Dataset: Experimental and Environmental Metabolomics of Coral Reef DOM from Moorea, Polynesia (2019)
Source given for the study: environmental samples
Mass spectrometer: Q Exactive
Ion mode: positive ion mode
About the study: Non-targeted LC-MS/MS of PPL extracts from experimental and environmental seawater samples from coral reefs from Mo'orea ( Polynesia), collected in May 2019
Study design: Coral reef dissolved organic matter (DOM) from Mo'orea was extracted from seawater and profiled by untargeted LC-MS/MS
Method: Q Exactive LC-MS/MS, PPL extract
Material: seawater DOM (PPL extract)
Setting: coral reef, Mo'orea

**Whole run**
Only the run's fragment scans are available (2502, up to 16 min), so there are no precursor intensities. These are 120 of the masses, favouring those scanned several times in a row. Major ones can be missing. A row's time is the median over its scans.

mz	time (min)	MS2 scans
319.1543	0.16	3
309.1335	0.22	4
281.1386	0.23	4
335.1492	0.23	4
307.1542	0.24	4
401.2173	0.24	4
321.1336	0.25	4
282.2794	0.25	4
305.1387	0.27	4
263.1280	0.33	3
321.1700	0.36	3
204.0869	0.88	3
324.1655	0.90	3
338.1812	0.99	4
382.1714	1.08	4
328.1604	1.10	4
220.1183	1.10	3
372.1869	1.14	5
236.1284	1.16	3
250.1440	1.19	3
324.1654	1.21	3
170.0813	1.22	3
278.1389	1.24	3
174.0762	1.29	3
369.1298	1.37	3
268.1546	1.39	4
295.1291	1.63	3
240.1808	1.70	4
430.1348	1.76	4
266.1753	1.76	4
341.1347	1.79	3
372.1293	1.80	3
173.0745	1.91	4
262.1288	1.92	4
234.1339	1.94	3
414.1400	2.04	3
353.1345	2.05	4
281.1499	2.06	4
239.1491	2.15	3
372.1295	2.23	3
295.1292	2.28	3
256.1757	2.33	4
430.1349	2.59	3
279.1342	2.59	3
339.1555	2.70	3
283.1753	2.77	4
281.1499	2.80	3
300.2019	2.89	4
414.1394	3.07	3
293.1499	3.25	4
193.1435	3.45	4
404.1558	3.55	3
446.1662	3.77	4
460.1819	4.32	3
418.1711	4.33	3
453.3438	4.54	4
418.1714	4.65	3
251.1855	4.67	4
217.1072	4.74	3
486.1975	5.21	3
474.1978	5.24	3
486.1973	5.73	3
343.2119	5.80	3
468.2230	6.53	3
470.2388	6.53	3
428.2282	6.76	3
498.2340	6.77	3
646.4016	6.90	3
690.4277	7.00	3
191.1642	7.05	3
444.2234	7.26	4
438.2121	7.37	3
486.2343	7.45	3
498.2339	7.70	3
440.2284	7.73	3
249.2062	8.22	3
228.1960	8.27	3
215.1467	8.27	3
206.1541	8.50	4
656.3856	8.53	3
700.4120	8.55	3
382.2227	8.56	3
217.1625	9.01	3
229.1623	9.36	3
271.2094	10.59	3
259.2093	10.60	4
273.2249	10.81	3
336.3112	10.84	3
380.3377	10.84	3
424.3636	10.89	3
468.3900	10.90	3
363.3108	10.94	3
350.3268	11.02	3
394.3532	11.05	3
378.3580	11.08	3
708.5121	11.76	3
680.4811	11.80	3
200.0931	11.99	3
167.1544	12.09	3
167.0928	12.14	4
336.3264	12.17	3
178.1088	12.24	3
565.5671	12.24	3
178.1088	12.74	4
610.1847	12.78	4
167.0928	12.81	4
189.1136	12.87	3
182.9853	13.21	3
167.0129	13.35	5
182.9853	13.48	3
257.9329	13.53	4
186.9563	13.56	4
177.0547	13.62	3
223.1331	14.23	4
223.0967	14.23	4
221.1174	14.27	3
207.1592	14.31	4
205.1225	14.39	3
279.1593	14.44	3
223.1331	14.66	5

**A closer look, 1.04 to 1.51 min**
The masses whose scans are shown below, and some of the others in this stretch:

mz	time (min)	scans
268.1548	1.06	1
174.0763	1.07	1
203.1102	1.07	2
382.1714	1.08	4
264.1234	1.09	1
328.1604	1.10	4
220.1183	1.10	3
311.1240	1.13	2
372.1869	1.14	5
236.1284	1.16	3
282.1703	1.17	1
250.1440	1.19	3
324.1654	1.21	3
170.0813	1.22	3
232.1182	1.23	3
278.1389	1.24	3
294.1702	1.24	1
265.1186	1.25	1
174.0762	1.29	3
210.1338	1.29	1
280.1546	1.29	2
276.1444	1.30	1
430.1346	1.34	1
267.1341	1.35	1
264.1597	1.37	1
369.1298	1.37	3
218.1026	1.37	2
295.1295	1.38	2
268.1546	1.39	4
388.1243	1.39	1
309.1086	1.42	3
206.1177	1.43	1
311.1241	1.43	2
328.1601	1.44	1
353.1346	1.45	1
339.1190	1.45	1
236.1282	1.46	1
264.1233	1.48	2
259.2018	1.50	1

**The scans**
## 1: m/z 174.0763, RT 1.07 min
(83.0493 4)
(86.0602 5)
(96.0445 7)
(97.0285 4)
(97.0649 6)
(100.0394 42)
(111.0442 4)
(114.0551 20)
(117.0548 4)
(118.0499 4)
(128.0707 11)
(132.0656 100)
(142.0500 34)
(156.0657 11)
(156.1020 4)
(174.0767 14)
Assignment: Ion C7H12NO4+, likely [M+H]+ of C7H11NO4; structure open. (p = 0.91).
Peak assignments:
  86.0602: C4H8NO+ (loss of C3H4O3)
  96.0445: C5H6NO+ (loss of C2H6O3)
  97.0285: C5H5O2+ (loss of C2H7NO2)
  97.0649: C6H9O+ (loss of CH3NO3)
  100.0394: C4H6NO2+ (loss of C3H6O2)
  111.0442: C6H7O2+ (loss of CH5NO2)
  114.0551: C5H8NO2+ (loss of C2H4O2)
  128.0707: C6H10NO2+ (loss of CH2O2)
  132.0656: C5H10NO3+ (loss of C2H2O)
  142.0500: C6H8NO3+ (loss of CH4O)
  156.0657: C7H10NO3+ (loss of H2O)
  174.0767: C7H12NO4+ (precursor)

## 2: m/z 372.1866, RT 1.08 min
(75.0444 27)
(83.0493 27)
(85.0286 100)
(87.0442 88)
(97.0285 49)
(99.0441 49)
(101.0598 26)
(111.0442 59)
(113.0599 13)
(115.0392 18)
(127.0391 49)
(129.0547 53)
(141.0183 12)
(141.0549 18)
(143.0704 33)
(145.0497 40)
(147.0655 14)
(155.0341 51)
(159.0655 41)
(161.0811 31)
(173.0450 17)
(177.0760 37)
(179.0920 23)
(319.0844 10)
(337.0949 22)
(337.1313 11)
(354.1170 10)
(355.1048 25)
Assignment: Ion C14H30NO10+, likely [M+NH4]+ of C14H26O10; structure open. (p = 0.98).
Peak assignments:
  75.0444: C3H7O2+
  83.0493: C5H7O+
  85.0286: C4H5O2+
  87.0442: C4H7O2+
  97.0285: C5H5O2+
  99.0441: C5H7O2+
  101.0598: C5H9O2+
  111.0442: C6H7O2+
  113.0599: C6H9O2+
  115.0392: C5H7O3+
  127.0391: C6H7O3+
  129.0547: C6H9O3+
  141.0183: C6H5O4+
  141.0549: C7H9O3+
  143.0704: C7H11O3+
  145.0497: C6H9O4+
  147.0655: C6H11O4+
  155.0341: C7H7O4+
  159.0655: C7H11O4+
  161.0811: C7H13O4+
  173.0450: C7H9O5+
  177.0760: C7H13O5+
  179.0920: C7H15O5+

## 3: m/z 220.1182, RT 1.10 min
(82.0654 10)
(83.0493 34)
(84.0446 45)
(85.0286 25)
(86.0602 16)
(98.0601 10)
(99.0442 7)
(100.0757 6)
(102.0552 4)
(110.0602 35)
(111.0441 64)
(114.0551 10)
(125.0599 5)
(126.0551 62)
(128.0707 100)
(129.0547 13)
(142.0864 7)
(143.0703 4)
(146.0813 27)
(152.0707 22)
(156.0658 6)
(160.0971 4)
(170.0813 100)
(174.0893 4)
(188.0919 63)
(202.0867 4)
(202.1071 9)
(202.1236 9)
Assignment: Ion C9H18NO5+, likely [M+H]+ of C9H17NO5; structure open. (p = 0.99).
Peak assignments:
  82.0654: C5H8N+
  83.0493: C5H7O+
  84.0446: C4H6NO+
  85.0286: C4H5O2+
  86.0602: C4H8NO+
  98.0601: C5H8NO+
  99.0442: C5H7O2+
  100.0757: C5H10NO+
  102.0552: C4H8NO2+
  110.0602: C6H8NO+
  111.0441: C6H7O2+
  114.0551: C5H8NO2+
  125.0599: C7H9O2+
  126.0551: C6H8NO2+
  128.0707: C6H10NO2+ (loss of C3H8O3)
  129.0547: C6H9O3+ (loss of C3H9NO2)
  142.0864: C7H12NO2+ (loss of C2H6O3)
  146.0813: C6H12NO3+ (loss of C3H6O2)
  152.0707: C8H10NO2+
  156.0658: C7H10NO3+
  160.0971: C7H14NO3+ (loss of C2H4O2)
  170.0813: C8H12NO3+
  188.0919: C8H14NO4+ (loss of CH4O)
  202.1071: C9H16NO4+ (loss of H2O)

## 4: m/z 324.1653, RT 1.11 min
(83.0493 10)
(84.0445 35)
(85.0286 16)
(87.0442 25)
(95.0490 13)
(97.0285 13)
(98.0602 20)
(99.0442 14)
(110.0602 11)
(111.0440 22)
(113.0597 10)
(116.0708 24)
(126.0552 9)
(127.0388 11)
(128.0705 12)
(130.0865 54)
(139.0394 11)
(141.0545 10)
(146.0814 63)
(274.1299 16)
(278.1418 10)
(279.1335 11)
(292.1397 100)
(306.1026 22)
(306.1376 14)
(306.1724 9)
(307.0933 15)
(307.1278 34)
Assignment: Ion C13H26NO8+, likely [M+H]+ of C13H25NO8; structure open. (p = 0.90).
Peak assignments:
  83.0493: C5H7O+
  84.0445: C4H6NO+
  85.0286: C4H5O2+
  87.0442: C4H7O2+
  95.0490: C6H7O+
  97.0285: C5H5O2+
  98.0602: C5H8NO+
  99.0442: C5H7O2+
  110.0602: C6H8NO+
  111.0440: C6H7O2+
  113.0597: C6H9O2+
  116.0708: C5H10NO2+
  126.0552: C6H8NO2+
  127.0388: C6H7O3+
  128.0705: C6H10NO2+
  130.0865: C6H12NO2+
  139.0394: C7H7O3+
  141.0545: C7H9O3+
  146.0814: C6H12NO3+
  274.1299: C12H20NO6+
  292.1397: C12H22NO7+ (loss of CH4O)

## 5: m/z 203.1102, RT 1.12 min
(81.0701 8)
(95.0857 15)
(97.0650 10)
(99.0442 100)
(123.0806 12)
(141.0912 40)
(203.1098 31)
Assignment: Tentative composition C10H19O2S+. (p = 0.82).
Peak assignments:
  81.0701: C6H9+
  95.0857: C7H11+
  97.0650: C6H9O+
  99.0442: C5H7O2+
  123.0806: C8H11O+
  141.0912: C8H13O2+ (loss of C2H6S)
  203.1098: C10H19O2S+ (precursor)

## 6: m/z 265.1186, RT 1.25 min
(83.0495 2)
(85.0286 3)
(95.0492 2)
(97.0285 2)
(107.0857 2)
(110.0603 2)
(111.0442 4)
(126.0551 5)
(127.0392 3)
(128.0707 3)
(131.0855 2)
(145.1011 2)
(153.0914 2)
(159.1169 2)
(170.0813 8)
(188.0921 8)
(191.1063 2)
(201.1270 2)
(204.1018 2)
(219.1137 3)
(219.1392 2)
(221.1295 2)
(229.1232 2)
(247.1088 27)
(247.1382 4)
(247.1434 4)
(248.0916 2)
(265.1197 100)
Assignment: The ion is C13H17N2O4+. (p = 1.00).
Peak assignments:
  83.0495: C5H7O+
  85.0286: C4H5O2+
  95.0492: C6H7O+
  97.0285: C5H5O2+
  107.0857: C8H11+
  110.0603: C6H8NO+
  111.0442: C6H7O2+
  126.0551: C6H8NO2+
  127.0392: C6H7O3+
  128.0707: C6H10NO2+
  131.0855: C10H11+
  145.1011: C11H13+
  153.0914: C9H13O2+
  159.1169: C12H15+
  170.0813: C8H12NO3+ (loss of C5H5NO)
  188.0921: C8H14NO4+ (loss of C5H3N)
  191.1063: C12H15O2+ (loss of CH2N2O2)
  204.1018: C12H14NO2+ (loss of CH3NO2)
  219.1137: C12H15N2O2+ (loss of CH2O2)
  221.1295: C12H17N2O2+ (loss of CO2)
  247.1088: C13H15N2O3+ (loss of H2O)
  248.0916: C13H14NO4+ (loss of NH3)
  265.1197: C13H17N2O4+ (precursor)

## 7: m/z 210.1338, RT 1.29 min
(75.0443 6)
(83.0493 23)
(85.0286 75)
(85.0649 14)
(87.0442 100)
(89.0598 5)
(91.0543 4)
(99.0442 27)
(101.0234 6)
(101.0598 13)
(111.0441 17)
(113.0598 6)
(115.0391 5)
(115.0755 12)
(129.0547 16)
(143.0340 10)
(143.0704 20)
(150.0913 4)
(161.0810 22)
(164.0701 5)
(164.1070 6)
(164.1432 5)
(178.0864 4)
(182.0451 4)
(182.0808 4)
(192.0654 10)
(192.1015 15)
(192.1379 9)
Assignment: Ion C8H20NO5+, likely [M+NH4]+ of C8H16O5; structure open. (p = 0.98). Likely class: Organooxygen compounds.
Peak assignments:
  75.0443: C3H7O2+
  83.0493: C5H7O+
  85.0286: C4H5O2+
  85.0649: C5H9O+
  87.0442: C4H7O2+
  89.0598: C4H9O2+
  91.0543: C7H7+
  99.0442: C5H7O2+
  101.0234: C4H5O3+
  101.0598: C5H9O2+
  111.0441: C6H7O2+
  113.0598: C6H9O2+
  115.0391: C5H7O3+
  115.0755: C6H11O2+
  129.0547: C6H9O3+
  143.0704: C7H11O3+
  161.0810: C7H13O4+

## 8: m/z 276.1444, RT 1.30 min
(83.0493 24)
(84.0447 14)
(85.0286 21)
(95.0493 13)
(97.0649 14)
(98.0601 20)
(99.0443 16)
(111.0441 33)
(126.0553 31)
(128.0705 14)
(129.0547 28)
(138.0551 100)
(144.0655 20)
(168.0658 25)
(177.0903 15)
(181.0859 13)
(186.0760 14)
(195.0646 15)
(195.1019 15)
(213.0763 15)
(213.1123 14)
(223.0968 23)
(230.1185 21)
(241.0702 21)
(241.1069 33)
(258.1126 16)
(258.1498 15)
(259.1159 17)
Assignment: The ion is C12H22NO6+. (p = 0.97).
Peak assignments:
  83.0493: C5H7O+
  84.0447: C4H6NO+
  85.0286: C4H5O2+
  95.0493: C6H7O+
  97.0649: C6H9O+
  98.0601: C5H8NO+
  99.0443: C5H7O2+
  111.0441: C6H7O2+
  126.0553: C6H8NO2+
  128.0705: C6H10NO2+
  129.0547: C6H9O3+
  138.0551: C7H8NO2+
  144.0655: C6H10NO3+
  177.0903: C11H13O2+
  181.0859: C10H13O3+
  186.0760: C8H12NO4+ (loss of C4H10O2)
  195.0646: C10H11O4+
  195.1019: C11H15O3+
  213.0763: C10H13O5+
  213.1123: C11H17O4+ (loss of CH5NO2)
  223.0968: C12H15O4+ (loss of 2 H2O + NH3)
  241.1069: C12H17O5+ (loss of H2O + NH3)

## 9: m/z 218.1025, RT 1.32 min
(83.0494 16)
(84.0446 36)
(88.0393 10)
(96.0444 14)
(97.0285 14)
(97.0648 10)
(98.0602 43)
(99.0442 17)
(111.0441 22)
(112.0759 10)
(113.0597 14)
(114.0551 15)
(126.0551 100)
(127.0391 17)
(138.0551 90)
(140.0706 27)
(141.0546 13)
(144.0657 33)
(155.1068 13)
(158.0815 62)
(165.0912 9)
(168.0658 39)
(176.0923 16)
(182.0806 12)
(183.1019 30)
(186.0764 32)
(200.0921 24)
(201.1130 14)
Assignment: The ion is C9H16NO5+. (p = 1.00).
Peak assignments:
  83.0494: C5H7O+
  84.0446: C4H6NO+
  88.0393: C3H6NO2+
  96.0444: C5H6NO+
  97.0285: C5H5O2+
  97.0648: C6H9O+
  98.0602: C5H8NO+
  99.0442: C5H7O2+
  111.0441: C6H7O2+
  112.0759: C6H10NO+
  113.0597: C6H9O2+
  114.0551: C5H8NO2+
  126.0551: C6H8NO2+ (loss of C3H8O3)
  127.0391: C6H7O3+ (loss of C3H9NO2)
  138.0551: C7H8NO2+
  140.0706: C7H10NO2+ (loss of C2H6O3)
  141.0546: C7H9O3+ (loss of C2H7NO2)
  144.0657: C6H10NO3+ (loss of C3H6O2)
  158.0815: C7H12NO3+ (loss of C2H4O2)
  168.0658: C8H10NO3+
  176.0923: C7H14NO4+ (loss of C2H2O)
  182.0806: C9H12NO3+ (loss of 2 H2O)
  186.0764: C8H12NO4+ (loss of CH4O)
  200.0921: C9H14NO4+ (loss of H2O)

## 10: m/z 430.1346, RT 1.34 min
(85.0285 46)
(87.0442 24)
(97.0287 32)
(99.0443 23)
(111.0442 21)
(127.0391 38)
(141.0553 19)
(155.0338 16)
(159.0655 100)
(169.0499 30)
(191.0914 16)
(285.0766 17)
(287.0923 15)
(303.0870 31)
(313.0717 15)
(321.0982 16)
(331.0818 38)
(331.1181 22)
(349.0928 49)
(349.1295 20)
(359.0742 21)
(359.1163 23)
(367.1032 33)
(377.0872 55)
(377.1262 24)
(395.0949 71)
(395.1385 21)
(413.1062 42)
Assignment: Ion C18H24NO11+, likely [M+NH4]+ of C18H20O11; structure open. (p = 0.96).
Peak assignments:
  85.0285: C4H5O2+
  87.0442: C4H7O2+
  97.0287: C5H5O2+
  99.0443: C5H7O2+
  111.0442: C6H7O2+
  127.0391: C6H7O3+
  141.0553: C7H9O3+
  155.0338: C7H7O4+
  159.0655: C7H11O4+
  169.0499: C8H9O4+
  191.0914: C8H15O5+
  285.0766: C16H13O5+
  287.0923: C16H15O5+
  303.0870: C16H15O6+
  313.0717: C17H13O6+
  321.0982: C16H17O7+
  331.0818: C17H15O7+
  349.0928: C17H17O8+
  367.1032: C17H19O9+ (loss of CH5NO2)
  377.0872: C18H17O9+ (loss of 2 H2O + NH3)

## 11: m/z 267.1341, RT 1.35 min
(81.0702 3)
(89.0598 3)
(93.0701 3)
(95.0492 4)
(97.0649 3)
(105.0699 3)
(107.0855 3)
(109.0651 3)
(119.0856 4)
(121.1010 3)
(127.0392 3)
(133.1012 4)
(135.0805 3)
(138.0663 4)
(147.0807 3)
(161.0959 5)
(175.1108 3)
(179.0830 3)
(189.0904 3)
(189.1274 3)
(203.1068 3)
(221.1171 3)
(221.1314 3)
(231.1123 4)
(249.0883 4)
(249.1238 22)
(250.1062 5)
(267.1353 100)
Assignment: Tentative composition C13H19N2O4+. (p = 0.89).
Peak assignments:
  81.0702: C6H9+
  89.0598: C4H9O2+
  93.0701: C7H9+
  95.0492: C6H7O+
  97.0649: C6H9O+
  105.0699: C8H9+
  107.0855: C8H11+
  109.0651: C7H9O+
  119.0856: C9H11+
  121.1010: C9H13+
  127.0392: C6H7O3+
  133.1012: C10H13+
  135.0805: C9H11O+
  147.0807: C10H11O+
  161.0959: C11H13O+
  189.0904: C12H13O2+ (loss of CH6N2O2)
  231.1123: C13H15N2O2+ (loss of 2 H2O)
  249.1238: C13H17N2O3+ (loss of H2O)
  267.1353: C13H19N2O4+ (precursor)

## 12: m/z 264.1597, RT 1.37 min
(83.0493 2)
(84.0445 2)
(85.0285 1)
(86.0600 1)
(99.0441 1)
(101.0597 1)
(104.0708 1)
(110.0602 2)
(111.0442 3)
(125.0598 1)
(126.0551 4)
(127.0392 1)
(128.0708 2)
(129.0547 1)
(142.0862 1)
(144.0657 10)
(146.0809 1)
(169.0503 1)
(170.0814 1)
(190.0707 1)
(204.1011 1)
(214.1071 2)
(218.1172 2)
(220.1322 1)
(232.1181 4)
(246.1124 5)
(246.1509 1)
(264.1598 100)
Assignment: The ion is C15H22NO3+. (p = 0.95).
Peak assignments:
  83.0493: C5H7O+
  84.0445: C4H6NO+
  85.0285: C4H5O2+
  86.0600: C4H8NO+
  99.0441: C5H7O2+
  101.0597: C5H9O2+
  104.0708: C4H10NO2+
  110.0602: C6H8NO+
  111.0442: C6H7O2+
  125.0598: C7H9O2+
  126.0551: C6H8NO2+
  127.0392: C6H7O3+
  128.0708: C6H10NO2+
  129.0547: C6H9O3+
  142.0862: C7H12NO2+
  144.0657: C6H10NO3+
  146.0809: C6H12NO3+
  170.0814: C8H12NO3+ (loss of C7H10)
  218.1172: C13H16NO2+ (loss of C2H6O)
  264.1598: C15H22NO3+ (precursor)

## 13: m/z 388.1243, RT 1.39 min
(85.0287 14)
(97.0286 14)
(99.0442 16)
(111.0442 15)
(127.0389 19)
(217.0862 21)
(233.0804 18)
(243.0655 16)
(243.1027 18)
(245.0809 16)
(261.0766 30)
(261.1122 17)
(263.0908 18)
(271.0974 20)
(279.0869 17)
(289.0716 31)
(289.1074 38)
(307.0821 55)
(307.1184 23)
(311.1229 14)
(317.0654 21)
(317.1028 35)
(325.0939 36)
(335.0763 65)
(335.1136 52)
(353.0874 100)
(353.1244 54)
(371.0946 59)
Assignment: Ion C16H22NO10+, likely [M+NH4]+ of C16H18O10; structure open. (p = 0.91).
Peak assignments:
  85.0287: C4H5O2+
  97.0286: C5H5O2+
  99.0442: C5H7O2+
  111.0442: C6H7O2+
  127.0389: C6H7O3+
  217.0862: C13H13O3+
  233.0804: C13H13O4+
  243.0655: C14H11O4+
  243.1027: C15H15O3+
  245.0809: C14H13O4+
  261.0766: C14H13O5+
  261.1122: C15H17O4+
  263.0908: C14H15O5+
  279.0869: C14H15O6+
  289.0716: C15H13O6+
  307.0821: C15H15O7+
  317.0654: C16H13O7+
  335.0763: C16H15O8+ (loss of 2 H2O + NH3)
  353.0874: C16H17O9+ (loss of H2O + NH3)

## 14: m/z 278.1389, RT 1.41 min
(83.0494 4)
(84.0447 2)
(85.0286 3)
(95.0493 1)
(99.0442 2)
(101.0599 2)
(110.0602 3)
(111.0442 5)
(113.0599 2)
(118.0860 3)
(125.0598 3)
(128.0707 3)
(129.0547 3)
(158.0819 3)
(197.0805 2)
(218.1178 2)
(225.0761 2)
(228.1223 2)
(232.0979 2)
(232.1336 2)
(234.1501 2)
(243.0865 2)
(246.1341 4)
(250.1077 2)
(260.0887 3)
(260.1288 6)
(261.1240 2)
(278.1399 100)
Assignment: The ion is C15H20NO4+. (p = 0.99).
Peak assignments:
  83.0494: C5H7O+
  84.0447: C4H6NO+
  85.0286: C4H5O2+
  95.0493: C6H7O+
  99.0442: C5H7O2+
  101.0599: C5H9O2+
  110.0602: C6H8NO+
  111.0442: C6H7O2+
  113.0599: C6H9O2+
  118.0860: C5H12NO2+
  125.0598: C7H9O2+
  128.0707: C6H10NO2+
  129.0547: C6H9O3+
  158.0819: C7H12NO3+
  197.0805: C10H13O4+ (loss of C5H7N)
  218.1178: C13H16NO2+ (loss of C2H4O2)
  228.1223: C11H18NO4+ (loss of C4H2)
  232.0979: C13H14NO3+ (loss of C2H6O)
  232.1336: C14H18NO2+ (loss of CH2O2)
  234.1501: C14H20NO2+ (loss of CO2)
  250.1077: C13H16NO4+ (loss of C2H4)
  260.1288: C15H18NO3+ (loss of H2O)
  278.1399: C15H20NO4+ (precursor)

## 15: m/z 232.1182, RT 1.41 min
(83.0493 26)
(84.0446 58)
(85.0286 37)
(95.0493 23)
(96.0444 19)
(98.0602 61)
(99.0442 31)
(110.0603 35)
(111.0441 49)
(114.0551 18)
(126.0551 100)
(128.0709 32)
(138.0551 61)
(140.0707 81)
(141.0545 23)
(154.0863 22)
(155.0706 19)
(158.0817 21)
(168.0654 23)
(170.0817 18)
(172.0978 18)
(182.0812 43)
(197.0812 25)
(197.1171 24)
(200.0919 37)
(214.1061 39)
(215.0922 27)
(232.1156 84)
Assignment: The ion is C10H18NO5+. (p = 1.00).
Peak assignments:
  83.0493: C5H7O+
  84.0446: C4H6NO+
  85.0286: C4H5O2+
  95.0493: C6H7O+
  96.0444: C5H6NO+
  98.0602: C5H8NO+
  99.0442: C5H7O2+
  110.0603: C6H8NO+
  111.0441: C6H7O2+
  114.0551: C5H8NO2+
  126.0551: C6H8NO2+
  128.0709: C6H10NO2+
  138.0551: C7H8NO2+
  140.0707: C7H10NO2+ (loss of C3H8O3)
  141.0545: C7H9O3+ (loss of C3H9NO2)
  154.0863: C8H12NO2+ (loss of C2H6O3)
  155.0706: C8H11O3+ (loss of C2H7NO2)
  158.0817: C7H12NO3+ (loss of C3H6O2)
  168.0654: C8H10NO3+
  170.0817: C8H12NO3+ (loss of C2H6O2)
  172.0978: C8H14NO3+ (loss of C2H4O2)
  182.0812: C9H12NO3+
  197.0812: C10H13O4+ (loss of H2O + NH3)
  200.0919: C9H14NO4+ (loss of CH4O)
  215.0922: C10H15O5+ (loss of NH3)
  232.1156: C10H18NO5+ (precursor)

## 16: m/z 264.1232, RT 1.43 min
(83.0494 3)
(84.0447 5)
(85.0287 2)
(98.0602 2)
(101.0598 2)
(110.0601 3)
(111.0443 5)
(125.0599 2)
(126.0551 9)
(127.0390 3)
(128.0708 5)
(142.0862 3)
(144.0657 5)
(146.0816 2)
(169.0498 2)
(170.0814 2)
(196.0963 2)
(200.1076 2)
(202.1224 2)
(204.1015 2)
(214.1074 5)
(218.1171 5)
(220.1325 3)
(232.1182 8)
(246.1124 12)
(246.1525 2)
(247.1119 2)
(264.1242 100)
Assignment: The ion is C14H18NO4+. (p = 1.00).
Peak assignments:
  83.0494: C5H7O+
  84.0447: C4H6NO+
  85.0287: C4H5O2+
  98.0602: C5H8NO+
  101.0598: C5H9O2+
  110.0601: C6H8NO+
  111.0443: C6H7O2+
  125.0599: C7H9O2+
  126.0551: C6H8NO2+
  127.0390: C6H7O3+
  128.0708: C6H10NO2+
  142.0862: C7H12NO2+
  144.0657: C6H10NO3+
  146.0816: C6H12NO3+
  169.0498: C8H9O4+ (loss of C6H9N)
  170.0814: C8H12NO3+ (loss of C6H6O)
  196.0963: C10H14NO3+ (loss of C4H4O)
  200.1076: C13H14NO+ (loss of CH2O2 + H2O)
  202.1224: C13H16NO+ (loss of CH2O3)
  204.1015: C12H14NO2+ (loss of C2H4O2)
  214.1074: C10H16NO4+ (loss of C4H2)
  218.1171: C13H16NO2+ (loss of CH2O2)
  246.1124: C14H16NO3+ (loss of H2O)
  264.1242: C14H18NO4+ (precursor)

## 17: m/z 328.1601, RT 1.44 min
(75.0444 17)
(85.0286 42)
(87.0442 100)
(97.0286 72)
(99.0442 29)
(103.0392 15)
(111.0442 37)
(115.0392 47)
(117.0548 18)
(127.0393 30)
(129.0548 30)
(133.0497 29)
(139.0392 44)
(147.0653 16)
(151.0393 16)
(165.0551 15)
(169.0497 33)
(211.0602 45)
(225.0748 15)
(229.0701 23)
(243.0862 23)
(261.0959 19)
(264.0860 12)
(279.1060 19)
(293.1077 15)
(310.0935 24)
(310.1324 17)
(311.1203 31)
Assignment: Ion C12H26NO9+, likely [M+NH4]+ of C12H22O9; structure open. (p = 0.98). Likely class: Organooxygen compounds.
Peak assignments:
  75.0444: C3H7O2+
  85.0286: C4H5O2+
  87.0442: C4H7O2+
  97.0286: C5H5O2+
  99.0442: C5H7O2+
  103.0392: C4H7O3+
  111.0442: C6H7O2+
  115.0392: C5H7O3+
  117.0548: C5H9O3+
  127.0393: C6H7O3+
  129.0548: C6H9O3+
  133.0497: C5H9O4+
  139.0392: C7H7O3+
  147.0653: C6H11O4+
  151.0393: C8H7O3+
  165.0551: C9H9O3+
  169.0497: C8H9O4+
  211.0602: C10H11O5+
  229.0701: C10H13O6+
  243.0862: C11H15O6+

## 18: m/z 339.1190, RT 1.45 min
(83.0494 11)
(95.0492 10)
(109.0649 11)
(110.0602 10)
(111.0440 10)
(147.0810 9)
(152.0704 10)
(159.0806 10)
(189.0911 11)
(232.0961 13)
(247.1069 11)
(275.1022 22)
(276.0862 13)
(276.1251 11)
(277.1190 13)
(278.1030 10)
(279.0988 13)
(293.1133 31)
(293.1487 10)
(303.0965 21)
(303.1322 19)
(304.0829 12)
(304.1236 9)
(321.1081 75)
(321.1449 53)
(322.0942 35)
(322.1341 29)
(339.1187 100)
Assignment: The ion is C15H19N2O7+. (p = 0.95).
Peak assignments:
  83.0494: C5H7O+
  95.0492: C6H7O+
  109.0649: C7H9O+
  110.0602: C6H8NO+
  111.0440: C6H7O2+
  147.0810: C10H11O+
  152.0704: C8H10NO2+
  159.0806: C11H11O+
  189.0911: C12H13O2+
  232.0961: C13H14NO3+
  275.1022: C14H15N2O4+ (loss of CH2O2 + H2O)
  276.0862: C14H14NO5+ (loss of CH5NO2)
  277.1190: C14H17N2O4+ (loss of CH2O3)
  278.1030: C14H16NO5+ (loss of CH3NO2)
  279.0988: C13H15N2O5+ (loss of C2H4O2)
  293.1133: C14H17N2O5+ (loss of CH2O2)
  304.0829: C15H14NO6+ (loss of H2O + NH3)
  321.1081: C15H17N2O6+ (loss of H2O)
  339.1187: C15H19N2O7+ (precursor)

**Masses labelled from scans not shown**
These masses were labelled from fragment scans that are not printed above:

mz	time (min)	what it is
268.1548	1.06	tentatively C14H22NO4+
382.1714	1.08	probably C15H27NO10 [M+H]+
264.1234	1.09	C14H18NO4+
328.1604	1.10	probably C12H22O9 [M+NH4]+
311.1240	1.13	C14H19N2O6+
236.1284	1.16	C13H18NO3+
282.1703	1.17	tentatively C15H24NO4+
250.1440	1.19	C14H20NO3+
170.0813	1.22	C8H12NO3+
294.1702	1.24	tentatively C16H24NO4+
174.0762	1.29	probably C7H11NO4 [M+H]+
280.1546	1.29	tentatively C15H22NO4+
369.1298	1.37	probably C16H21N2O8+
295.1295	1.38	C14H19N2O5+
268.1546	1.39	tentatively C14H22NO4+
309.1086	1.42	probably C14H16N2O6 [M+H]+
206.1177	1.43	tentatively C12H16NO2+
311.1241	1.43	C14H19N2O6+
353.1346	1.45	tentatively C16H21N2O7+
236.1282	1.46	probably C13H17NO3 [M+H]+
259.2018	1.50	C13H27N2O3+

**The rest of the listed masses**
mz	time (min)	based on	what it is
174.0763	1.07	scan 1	probably C7H11NO4 [M+H]+
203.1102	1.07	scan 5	tentatively C10H19O2S+
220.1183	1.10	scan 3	probably C9H17NO5 [M+H]+
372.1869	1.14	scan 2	probably C14H26O10 [M+NH4]+
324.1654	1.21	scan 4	probably C13H25NO8 [M+H]+
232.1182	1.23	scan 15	C10H18NO5+
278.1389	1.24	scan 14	C15H20NO4+
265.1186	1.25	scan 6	C13H17N2O4+
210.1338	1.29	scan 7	probably C8H16O5 [M+NH4]+
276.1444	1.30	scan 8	C12H22NO6+
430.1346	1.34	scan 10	probably C18H20O11 [M+NH4]+
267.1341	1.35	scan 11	tentatively C13H19N2O4+
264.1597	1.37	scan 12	C15H22NO3+
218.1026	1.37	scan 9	C9H16NO5+
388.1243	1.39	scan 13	probably C16H18O10 [M+NH4]+
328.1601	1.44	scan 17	probably C12H22O9 [M+NH4]+
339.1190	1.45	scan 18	C15H19N2O7+
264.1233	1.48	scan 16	C14H18NO4+